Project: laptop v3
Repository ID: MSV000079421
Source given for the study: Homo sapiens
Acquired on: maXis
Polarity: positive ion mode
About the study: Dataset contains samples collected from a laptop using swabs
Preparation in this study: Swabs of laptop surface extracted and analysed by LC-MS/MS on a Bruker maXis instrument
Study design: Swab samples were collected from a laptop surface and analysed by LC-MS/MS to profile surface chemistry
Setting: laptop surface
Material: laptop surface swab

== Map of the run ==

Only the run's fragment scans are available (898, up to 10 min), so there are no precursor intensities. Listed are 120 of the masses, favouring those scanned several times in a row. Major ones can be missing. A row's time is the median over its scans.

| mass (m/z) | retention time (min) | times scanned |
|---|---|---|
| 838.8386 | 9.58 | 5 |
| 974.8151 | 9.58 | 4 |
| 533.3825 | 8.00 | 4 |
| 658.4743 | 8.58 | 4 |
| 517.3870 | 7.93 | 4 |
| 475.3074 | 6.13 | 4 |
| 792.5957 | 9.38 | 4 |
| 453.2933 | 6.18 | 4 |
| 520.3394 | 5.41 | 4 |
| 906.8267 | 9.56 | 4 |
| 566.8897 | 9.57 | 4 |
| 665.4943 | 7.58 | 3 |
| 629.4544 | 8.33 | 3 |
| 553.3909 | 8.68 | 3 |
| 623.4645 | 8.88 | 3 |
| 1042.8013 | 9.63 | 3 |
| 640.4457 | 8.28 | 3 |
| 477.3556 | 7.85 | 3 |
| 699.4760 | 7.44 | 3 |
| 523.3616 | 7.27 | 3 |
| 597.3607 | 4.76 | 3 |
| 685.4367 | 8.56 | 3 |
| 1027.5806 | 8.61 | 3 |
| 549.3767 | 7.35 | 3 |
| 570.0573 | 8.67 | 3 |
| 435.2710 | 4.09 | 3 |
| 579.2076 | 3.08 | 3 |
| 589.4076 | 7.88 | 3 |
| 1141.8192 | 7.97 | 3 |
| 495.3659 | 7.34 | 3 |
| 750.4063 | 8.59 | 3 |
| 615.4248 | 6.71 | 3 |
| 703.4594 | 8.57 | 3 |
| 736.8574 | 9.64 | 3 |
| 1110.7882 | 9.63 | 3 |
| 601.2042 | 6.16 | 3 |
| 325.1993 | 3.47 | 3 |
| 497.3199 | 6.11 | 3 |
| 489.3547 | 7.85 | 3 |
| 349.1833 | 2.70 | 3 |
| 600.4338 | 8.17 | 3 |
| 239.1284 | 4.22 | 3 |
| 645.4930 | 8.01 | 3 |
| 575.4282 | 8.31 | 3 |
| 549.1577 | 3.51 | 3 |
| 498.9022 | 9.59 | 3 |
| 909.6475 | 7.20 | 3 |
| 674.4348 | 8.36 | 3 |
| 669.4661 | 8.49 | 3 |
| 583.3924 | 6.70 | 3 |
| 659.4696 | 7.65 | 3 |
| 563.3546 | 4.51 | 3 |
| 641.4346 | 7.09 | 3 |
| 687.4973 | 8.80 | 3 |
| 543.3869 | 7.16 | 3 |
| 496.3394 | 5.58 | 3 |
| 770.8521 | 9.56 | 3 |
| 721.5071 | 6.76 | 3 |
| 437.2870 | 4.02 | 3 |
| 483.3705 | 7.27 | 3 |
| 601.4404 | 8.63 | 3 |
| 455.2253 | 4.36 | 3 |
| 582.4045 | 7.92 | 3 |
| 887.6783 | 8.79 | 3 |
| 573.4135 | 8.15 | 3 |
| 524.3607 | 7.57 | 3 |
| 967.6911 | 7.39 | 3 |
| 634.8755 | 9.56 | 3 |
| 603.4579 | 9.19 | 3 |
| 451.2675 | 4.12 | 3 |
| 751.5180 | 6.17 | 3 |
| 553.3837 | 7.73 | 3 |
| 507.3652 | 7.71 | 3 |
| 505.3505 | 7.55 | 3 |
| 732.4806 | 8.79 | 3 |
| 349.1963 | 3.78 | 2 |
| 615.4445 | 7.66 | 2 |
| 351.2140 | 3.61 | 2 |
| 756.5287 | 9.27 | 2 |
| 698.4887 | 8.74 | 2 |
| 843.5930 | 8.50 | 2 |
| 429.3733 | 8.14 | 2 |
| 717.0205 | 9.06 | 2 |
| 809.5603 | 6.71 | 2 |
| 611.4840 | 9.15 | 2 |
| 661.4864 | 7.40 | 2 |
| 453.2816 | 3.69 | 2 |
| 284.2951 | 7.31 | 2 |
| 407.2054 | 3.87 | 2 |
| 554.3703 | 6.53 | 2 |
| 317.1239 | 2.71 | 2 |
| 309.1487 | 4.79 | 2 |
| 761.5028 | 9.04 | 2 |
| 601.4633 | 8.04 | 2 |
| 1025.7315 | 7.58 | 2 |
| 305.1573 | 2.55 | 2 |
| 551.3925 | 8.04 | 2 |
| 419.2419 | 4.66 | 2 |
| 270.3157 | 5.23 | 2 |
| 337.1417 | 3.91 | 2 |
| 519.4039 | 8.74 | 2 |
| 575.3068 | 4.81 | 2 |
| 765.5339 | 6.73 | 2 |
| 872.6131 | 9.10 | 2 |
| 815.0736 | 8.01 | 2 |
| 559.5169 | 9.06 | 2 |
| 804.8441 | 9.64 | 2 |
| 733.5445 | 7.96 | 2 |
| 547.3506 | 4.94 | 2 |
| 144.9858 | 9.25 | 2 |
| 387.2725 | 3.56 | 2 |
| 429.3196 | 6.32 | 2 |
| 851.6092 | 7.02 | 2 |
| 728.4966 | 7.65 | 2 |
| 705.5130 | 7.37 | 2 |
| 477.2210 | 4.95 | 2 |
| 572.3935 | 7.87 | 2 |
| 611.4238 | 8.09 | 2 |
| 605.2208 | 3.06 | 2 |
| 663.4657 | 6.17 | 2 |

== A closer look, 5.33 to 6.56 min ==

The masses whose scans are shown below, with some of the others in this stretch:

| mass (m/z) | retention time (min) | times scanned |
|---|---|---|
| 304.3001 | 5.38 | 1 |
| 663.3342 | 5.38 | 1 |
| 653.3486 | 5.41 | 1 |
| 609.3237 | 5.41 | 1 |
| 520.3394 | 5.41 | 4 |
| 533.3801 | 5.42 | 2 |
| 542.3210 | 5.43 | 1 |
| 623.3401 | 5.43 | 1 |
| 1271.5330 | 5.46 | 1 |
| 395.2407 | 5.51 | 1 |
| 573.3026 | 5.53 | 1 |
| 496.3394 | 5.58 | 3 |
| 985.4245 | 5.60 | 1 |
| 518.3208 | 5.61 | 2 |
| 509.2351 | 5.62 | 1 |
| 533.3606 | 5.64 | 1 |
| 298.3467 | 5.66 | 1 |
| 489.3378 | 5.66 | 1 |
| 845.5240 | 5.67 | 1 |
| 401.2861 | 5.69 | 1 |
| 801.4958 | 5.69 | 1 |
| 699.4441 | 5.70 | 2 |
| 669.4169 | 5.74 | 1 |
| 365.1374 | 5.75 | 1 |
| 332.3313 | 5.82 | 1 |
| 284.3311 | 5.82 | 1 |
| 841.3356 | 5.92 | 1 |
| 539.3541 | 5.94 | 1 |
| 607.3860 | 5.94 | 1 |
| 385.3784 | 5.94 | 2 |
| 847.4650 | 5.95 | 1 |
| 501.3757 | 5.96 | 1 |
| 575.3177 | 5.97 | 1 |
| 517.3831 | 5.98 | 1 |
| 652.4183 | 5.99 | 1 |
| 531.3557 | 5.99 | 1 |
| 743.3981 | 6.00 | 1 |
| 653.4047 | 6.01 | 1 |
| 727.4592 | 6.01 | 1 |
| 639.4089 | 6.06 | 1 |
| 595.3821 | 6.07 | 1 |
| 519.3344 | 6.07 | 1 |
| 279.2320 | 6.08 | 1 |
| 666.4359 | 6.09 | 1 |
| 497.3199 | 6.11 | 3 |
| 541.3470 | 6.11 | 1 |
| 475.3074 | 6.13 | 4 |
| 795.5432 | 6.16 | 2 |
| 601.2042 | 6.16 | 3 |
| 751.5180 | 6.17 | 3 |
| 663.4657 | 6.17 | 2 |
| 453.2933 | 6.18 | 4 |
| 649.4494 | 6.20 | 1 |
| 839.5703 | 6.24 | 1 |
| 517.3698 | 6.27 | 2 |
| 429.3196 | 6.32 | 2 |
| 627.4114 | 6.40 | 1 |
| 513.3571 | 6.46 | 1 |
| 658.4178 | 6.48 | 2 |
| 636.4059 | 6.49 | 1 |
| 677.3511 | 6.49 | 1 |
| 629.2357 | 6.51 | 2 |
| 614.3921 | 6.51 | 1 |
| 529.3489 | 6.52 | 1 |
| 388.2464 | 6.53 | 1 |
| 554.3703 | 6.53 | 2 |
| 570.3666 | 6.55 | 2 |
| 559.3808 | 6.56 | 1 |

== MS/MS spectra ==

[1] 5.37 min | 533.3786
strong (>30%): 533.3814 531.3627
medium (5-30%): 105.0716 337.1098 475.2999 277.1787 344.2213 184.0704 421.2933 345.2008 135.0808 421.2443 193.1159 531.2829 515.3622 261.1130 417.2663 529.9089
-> Low-mass fragments fit 135.0808 C9H11O+.

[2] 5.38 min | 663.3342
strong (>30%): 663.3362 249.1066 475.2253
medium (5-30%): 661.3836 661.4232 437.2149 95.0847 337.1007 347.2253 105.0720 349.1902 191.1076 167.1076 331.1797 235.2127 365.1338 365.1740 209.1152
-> Low-mass fragments fit 167.1076 C10H15O2+, 95.0847 C7H11+.

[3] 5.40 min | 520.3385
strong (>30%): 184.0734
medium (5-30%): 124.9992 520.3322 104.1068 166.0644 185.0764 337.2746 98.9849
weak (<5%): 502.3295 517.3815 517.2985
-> LPC 18:2, C26H50NO7P, [M+H]+; lysophosphatidylcholine by its class-specific fragments. Double-bond position and branching are not determined.
Annotated peaks: 98.9849 H4O4P+; 104.1068 C5H14NO+; 124.9992 C2H6O4P+; 166.0644 C12H8N+; 184.0734 C5H15NO4P+; 337.2746 C21H37O3+; 502.3295 C26H49NO6P+ (loss of H2O)

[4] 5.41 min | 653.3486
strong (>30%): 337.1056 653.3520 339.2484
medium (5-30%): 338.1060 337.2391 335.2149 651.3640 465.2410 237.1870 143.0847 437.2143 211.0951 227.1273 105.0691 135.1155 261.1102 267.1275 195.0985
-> Low-mass fragments fit 143.0847 C11H11+, 105.0691 C8H9+.

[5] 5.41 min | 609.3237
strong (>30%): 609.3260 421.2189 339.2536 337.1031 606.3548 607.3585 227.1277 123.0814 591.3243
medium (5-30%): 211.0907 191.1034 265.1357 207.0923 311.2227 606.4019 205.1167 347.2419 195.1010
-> Low-mass fragments fit 123.0814 C8H11O+.

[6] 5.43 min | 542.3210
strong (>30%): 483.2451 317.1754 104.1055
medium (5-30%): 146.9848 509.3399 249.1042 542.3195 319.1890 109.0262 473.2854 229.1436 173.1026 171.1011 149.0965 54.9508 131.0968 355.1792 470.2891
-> Elutes with scan 3, and together they fit one molecule, C26H50NO7P, as [M+H]+ there and [M+Na]+ here. A weak lead: LPC 18:2, C26H50NO7P, [M+Na]+. A better scan would help confirm this. (p = 0.60).
Annotated peaks: 109.0262 C4H6NaO2+; 146.9848 C4H4O4P+; 149.0965 C10H13O+; 171.1011 C9H15O3+; 229.1436 C12H21O4+; 319.1890 C17H28NaO4+; 483.2451 C23H41NaO7P+ (loss of C3H9N); 542.3195 C26H50NNaO7P+ precursor

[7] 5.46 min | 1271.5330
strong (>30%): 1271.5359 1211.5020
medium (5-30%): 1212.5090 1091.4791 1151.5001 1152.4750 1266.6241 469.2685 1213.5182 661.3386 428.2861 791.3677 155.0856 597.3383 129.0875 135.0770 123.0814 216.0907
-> Low-mass fragments fit 155.0856 C12H11+, 123.0814 C8H11O+.

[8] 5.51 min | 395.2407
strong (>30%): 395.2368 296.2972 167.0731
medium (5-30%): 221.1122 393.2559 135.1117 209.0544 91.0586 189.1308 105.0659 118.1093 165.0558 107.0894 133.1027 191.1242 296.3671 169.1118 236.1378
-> Low-mass fragments fit 135.1117 C5H15N2O2+.

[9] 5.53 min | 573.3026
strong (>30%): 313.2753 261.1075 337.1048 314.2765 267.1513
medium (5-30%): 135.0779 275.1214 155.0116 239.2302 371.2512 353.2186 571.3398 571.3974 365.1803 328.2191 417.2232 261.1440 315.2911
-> Best ion formula, uncertain: C25H50O12P+. A better scan would help confirm this.

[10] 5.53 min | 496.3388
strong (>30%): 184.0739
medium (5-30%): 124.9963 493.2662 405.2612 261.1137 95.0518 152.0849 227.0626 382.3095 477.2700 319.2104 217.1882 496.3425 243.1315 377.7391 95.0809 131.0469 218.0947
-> Best ion formula, uncertain: C24H51NO7P+.

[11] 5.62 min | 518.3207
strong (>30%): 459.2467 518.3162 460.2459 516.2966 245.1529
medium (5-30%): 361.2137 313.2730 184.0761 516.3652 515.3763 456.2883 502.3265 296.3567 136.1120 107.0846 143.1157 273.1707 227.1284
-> Ion formula C24H50NNaO7P+; adduct and structure open. A better scan would help confirm this.

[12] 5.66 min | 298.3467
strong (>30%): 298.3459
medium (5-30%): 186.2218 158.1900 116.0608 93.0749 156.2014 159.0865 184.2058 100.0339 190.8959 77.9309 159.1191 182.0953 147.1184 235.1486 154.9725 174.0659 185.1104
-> Ion formula C20H44N+; adduct and structure open.

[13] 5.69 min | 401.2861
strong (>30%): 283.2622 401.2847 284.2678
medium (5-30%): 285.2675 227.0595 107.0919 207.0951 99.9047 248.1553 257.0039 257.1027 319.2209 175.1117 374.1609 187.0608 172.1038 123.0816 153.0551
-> Low-mass fragments fit 153.0551 C8H9O3+.

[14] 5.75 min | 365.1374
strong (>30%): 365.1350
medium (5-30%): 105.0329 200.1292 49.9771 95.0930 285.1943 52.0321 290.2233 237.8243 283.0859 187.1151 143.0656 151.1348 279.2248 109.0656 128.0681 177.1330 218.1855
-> Ion formula C20H22NaO5+; adduct and structure open. This ion alone may not settle the call.

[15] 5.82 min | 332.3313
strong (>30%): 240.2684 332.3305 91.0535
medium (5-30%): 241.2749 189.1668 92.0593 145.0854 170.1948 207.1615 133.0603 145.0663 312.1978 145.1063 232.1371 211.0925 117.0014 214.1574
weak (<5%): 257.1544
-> [M]+ of C23H42N; a weak lead is Benzyl-dimethyl-tetradecylammonium, CCCCCCCCCCCCCC[N+](C)(C)Cc1ccccc1 or something close to it. (p = 0.55). Likely class: Benzene and substituted derivatives. A better scan would help confirm this.
Annotated peaks: 91.0535 C7H7+; 240.2684 C16H34N+ (loss of C7H8); 332.3305 C23H42N+ precursor

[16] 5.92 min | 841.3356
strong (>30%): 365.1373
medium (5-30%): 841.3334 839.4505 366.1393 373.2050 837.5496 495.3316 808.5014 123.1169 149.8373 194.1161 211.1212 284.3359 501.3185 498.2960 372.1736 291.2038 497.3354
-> Low-mass fragments fit 123.1169 C9H15+.

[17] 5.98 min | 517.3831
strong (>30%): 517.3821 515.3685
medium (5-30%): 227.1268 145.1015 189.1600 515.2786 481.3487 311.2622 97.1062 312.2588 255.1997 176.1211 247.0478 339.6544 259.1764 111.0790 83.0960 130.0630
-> Low-mass fragments fit 145.1015 C11H13+.

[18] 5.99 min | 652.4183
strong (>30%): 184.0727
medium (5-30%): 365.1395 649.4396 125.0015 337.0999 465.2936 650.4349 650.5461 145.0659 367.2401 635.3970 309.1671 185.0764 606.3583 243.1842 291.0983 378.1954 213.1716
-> Probably PS 26:0, C32H62NO10P, as [M+H]+. (p = 0.75).
Annotated peaks: 184.0727 C5H15NO4P+; 291.0983 C12H20O6P+

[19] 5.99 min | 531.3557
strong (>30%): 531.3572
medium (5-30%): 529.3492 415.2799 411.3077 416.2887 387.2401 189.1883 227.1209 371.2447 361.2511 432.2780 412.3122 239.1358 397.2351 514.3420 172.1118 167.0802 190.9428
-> Low-mass fragments fit 172.1118 C12H14N+.

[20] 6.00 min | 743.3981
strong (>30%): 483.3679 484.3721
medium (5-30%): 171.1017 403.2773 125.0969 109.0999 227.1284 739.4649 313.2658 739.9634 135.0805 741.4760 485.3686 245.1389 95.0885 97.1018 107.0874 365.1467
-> A weak lead: PI 25:1;O2, C34H63O15P, [M+H]+. (p = 0.65).
Annotated peaks: 97.1018 C7H13+; 125.0969 C8H13O+; 135.0805 C9H11O+; 171.1017 C9H15O3+; 227.1284 C12H19O4+; 245.1389 C12H21O5+; 483.3679 C28H51O6+

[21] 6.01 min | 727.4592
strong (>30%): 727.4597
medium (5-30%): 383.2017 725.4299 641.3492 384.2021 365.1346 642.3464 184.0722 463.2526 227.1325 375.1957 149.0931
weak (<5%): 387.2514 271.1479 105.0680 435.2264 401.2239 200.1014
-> No confident match or formula.

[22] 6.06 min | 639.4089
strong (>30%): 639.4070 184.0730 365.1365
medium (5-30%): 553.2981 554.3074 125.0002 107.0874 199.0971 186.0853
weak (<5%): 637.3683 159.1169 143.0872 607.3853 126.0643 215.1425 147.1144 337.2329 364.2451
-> Low-mass fragments fit 159.1169 C12H15+.

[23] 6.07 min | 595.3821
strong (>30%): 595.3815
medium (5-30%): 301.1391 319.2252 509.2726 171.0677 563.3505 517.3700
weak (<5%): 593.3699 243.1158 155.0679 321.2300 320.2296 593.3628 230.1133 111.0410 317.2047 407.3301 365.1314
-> Ion formula C31H56NaO9+; adduct and structure open. A better scan would help confirm this.

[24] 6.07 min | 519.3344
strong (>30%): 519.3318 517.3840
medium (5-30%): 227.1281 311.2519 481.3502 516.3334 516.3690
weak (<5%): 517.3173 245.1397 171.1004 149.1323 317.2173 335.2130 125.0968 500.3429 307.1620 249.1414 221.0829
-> Low-mass fragments fit 149.1323 C11H17+, 125.0968 C8H13O+.

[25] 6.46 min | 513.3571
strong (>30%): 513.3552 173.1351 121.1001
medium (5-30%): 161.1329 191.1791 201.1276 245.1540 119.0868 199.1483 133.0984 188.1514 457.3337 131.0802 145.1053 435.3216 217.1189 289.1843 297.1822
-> Best ion formula, uncertain: C32H49O5+.

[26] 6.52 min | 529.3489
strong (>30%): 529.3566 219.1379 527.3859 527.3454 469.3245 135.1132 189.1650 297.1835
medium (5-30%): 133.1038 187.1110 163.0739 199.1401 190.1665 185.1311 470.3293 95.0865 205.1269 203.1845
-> Low-mass fragments fit 95.0865 C7H11+.

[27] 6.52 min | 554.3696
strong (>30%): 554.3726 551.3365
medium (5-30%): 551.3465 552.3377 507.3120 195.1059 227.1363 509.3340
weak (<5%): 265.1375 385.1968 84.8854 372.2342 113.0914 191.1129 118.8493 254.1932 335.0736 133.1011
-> Low-mass fragments fit 133.1011 C10H13+.

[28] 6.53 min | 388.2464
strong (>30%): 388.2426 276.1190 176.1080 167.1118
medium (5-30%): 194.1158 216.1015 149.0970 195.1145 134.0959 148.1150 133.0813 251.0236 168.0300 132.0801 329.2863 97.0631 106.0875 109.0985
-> Low-mass fragments fit 149.0970 C10H13O+, 134.0959 C9H12N+, 132.0801 C9H10N+.

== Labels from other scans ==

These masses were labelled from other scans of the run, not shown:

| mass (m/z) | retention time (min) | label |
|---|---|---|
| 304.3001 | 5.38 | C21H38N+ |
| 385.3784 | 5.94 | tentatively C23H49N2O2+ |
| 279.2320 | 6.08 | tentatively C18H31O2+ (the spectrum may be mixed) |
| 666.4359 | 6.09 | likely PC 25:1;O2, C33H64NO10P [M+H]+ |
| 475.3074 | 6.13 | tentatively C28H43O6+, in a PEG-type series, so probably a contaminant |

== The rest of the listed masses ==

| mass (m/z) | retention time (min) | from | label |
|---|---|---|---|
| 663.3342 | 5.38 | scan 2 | not assigned |
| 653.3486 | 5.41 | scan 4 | not assigned |
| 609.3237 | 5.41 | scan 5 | not assigned |
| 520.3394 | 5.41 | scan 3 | LPC 18:2, C26H50NO7P [M+H]+ |
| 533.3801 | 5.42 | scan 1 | not assigned |
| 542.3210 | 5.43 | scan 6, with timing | probably [M+Na]+ of the molecule that gives 520.3394 (LPC 18:2) |
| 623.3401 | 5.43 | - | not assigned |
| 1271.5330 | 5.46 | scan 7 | not assigned |
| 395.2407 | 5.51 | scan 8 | not assigned |
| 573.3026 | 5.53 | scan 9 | tentatively C25H50O12P+ |
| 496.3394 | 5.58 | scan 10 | tentatively C24H51NO7P+ |
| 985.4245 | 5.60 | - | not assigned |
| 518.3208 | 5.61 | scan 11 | probably C24H50NNaO7P+ |
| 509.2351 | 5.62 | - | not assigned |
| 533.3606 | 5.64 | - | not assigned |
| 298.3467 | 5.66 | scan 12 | probably C20H44N+ |
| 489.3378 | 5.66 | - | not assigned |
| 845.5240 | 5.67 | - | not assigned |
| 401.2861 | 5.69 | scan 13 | not assigned |
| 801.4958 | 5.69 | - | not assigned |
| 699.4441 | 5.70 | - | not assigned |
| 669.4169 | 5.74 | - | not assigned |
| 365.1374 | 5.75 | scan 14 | probably C20H22NaO5+ |
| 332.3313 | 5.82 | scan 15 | tentatively Benzyl-dimethyl-tetradecylammonium or an isomer, C23H42N [M]+, usually a lab contaminant |
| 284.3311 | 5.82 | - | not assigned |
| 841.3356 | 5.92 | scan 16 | not assigned |
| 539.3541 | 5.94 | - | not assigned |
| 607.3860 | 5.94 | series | probably a PEG-type polymer or detergent, one of a series 44.026 Da apart in neutral mass |
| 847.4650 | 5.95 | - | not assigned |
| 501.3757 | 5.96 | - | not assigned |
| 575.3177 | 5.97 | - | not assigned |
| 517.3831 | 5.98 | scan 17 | not assigned |
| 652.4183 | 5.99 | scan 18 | likely PS 26:0, C32H62NO10P [M+H]+ |
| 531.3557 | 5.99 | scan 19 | not assigned |
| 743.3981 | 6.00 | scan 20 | tentatively PI 25:1;O2, C34H63O15P [M+H]+ |
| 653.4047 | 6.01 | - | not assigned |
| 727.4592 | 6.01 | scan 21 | not assigned |
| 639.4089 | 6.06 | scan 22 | not assigned |
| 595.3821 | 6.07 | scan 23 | probably C31H56NaO9+ |
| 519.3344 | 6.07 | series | probably a PEG-type polymer or detergent, one of a series 44.026 Da apart in neutral mass |
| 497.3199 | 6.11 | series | probably a PEG-type polymer or detergent, one of a series 44.026 Da apart in neutral mass |
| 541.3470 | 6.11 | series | probably a PEG-type polymer or detergent, one of a series 44.026 Da apart in neutral mass |
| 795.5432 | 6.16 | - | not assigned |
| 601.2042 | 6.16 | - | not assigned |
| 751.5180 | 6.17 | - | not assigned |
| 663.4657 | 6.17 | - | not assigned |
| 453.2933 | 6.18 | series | probably a PEG-type polymer or detergent, one of a series 44.026 Da apart in neutral mass |
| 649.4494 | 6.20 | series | probably a PEG-type polymer or detergent, one of a series 44.026 Da apart in neutral mass |
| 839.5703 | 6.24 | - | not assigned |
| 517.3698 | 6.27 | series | probably a PEG-type polymer or detergent, one of a series 44.026 Da apart in neutral mass |
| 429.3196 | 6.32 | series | probably a PEG-type polymer or detergent, one of a series 44.026 Da apart in neutral mass |
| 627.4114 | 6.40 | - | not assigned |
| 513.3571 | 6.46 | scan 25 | tentatively C32H49O5+ |
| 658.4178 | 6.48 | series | probably a PEG-type polymer or detergent, one of a series 44.026 Da apart in neutral mass |
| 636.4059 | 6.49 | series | probably a PEG-type polymer or detergent, one of a series 44.026 Da apart in neutral mass |
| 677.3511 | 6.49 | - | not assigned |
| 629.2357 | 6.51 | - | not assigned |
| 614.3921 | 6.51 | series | probably a PEG-type polymer or detergent, one of a series 44.026 Da apart in neutral mass |
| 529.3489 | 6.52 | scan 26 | not assigned |
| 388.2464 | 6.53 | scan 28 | not assigned |
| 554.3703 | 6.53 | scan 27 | not assigned |
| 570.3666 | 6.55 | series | probably a PEG-type polymer or detergent, one of a series 44.026 Da apart in neutral mass |
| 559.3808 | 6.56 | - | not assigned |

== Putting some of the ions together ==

- At 5.41 min, 2 masses probably come from one molecule, LPC 18:2 (C26H50NO7P): 520.3394 [M+H]+ and 542.3210 [M+Na]+.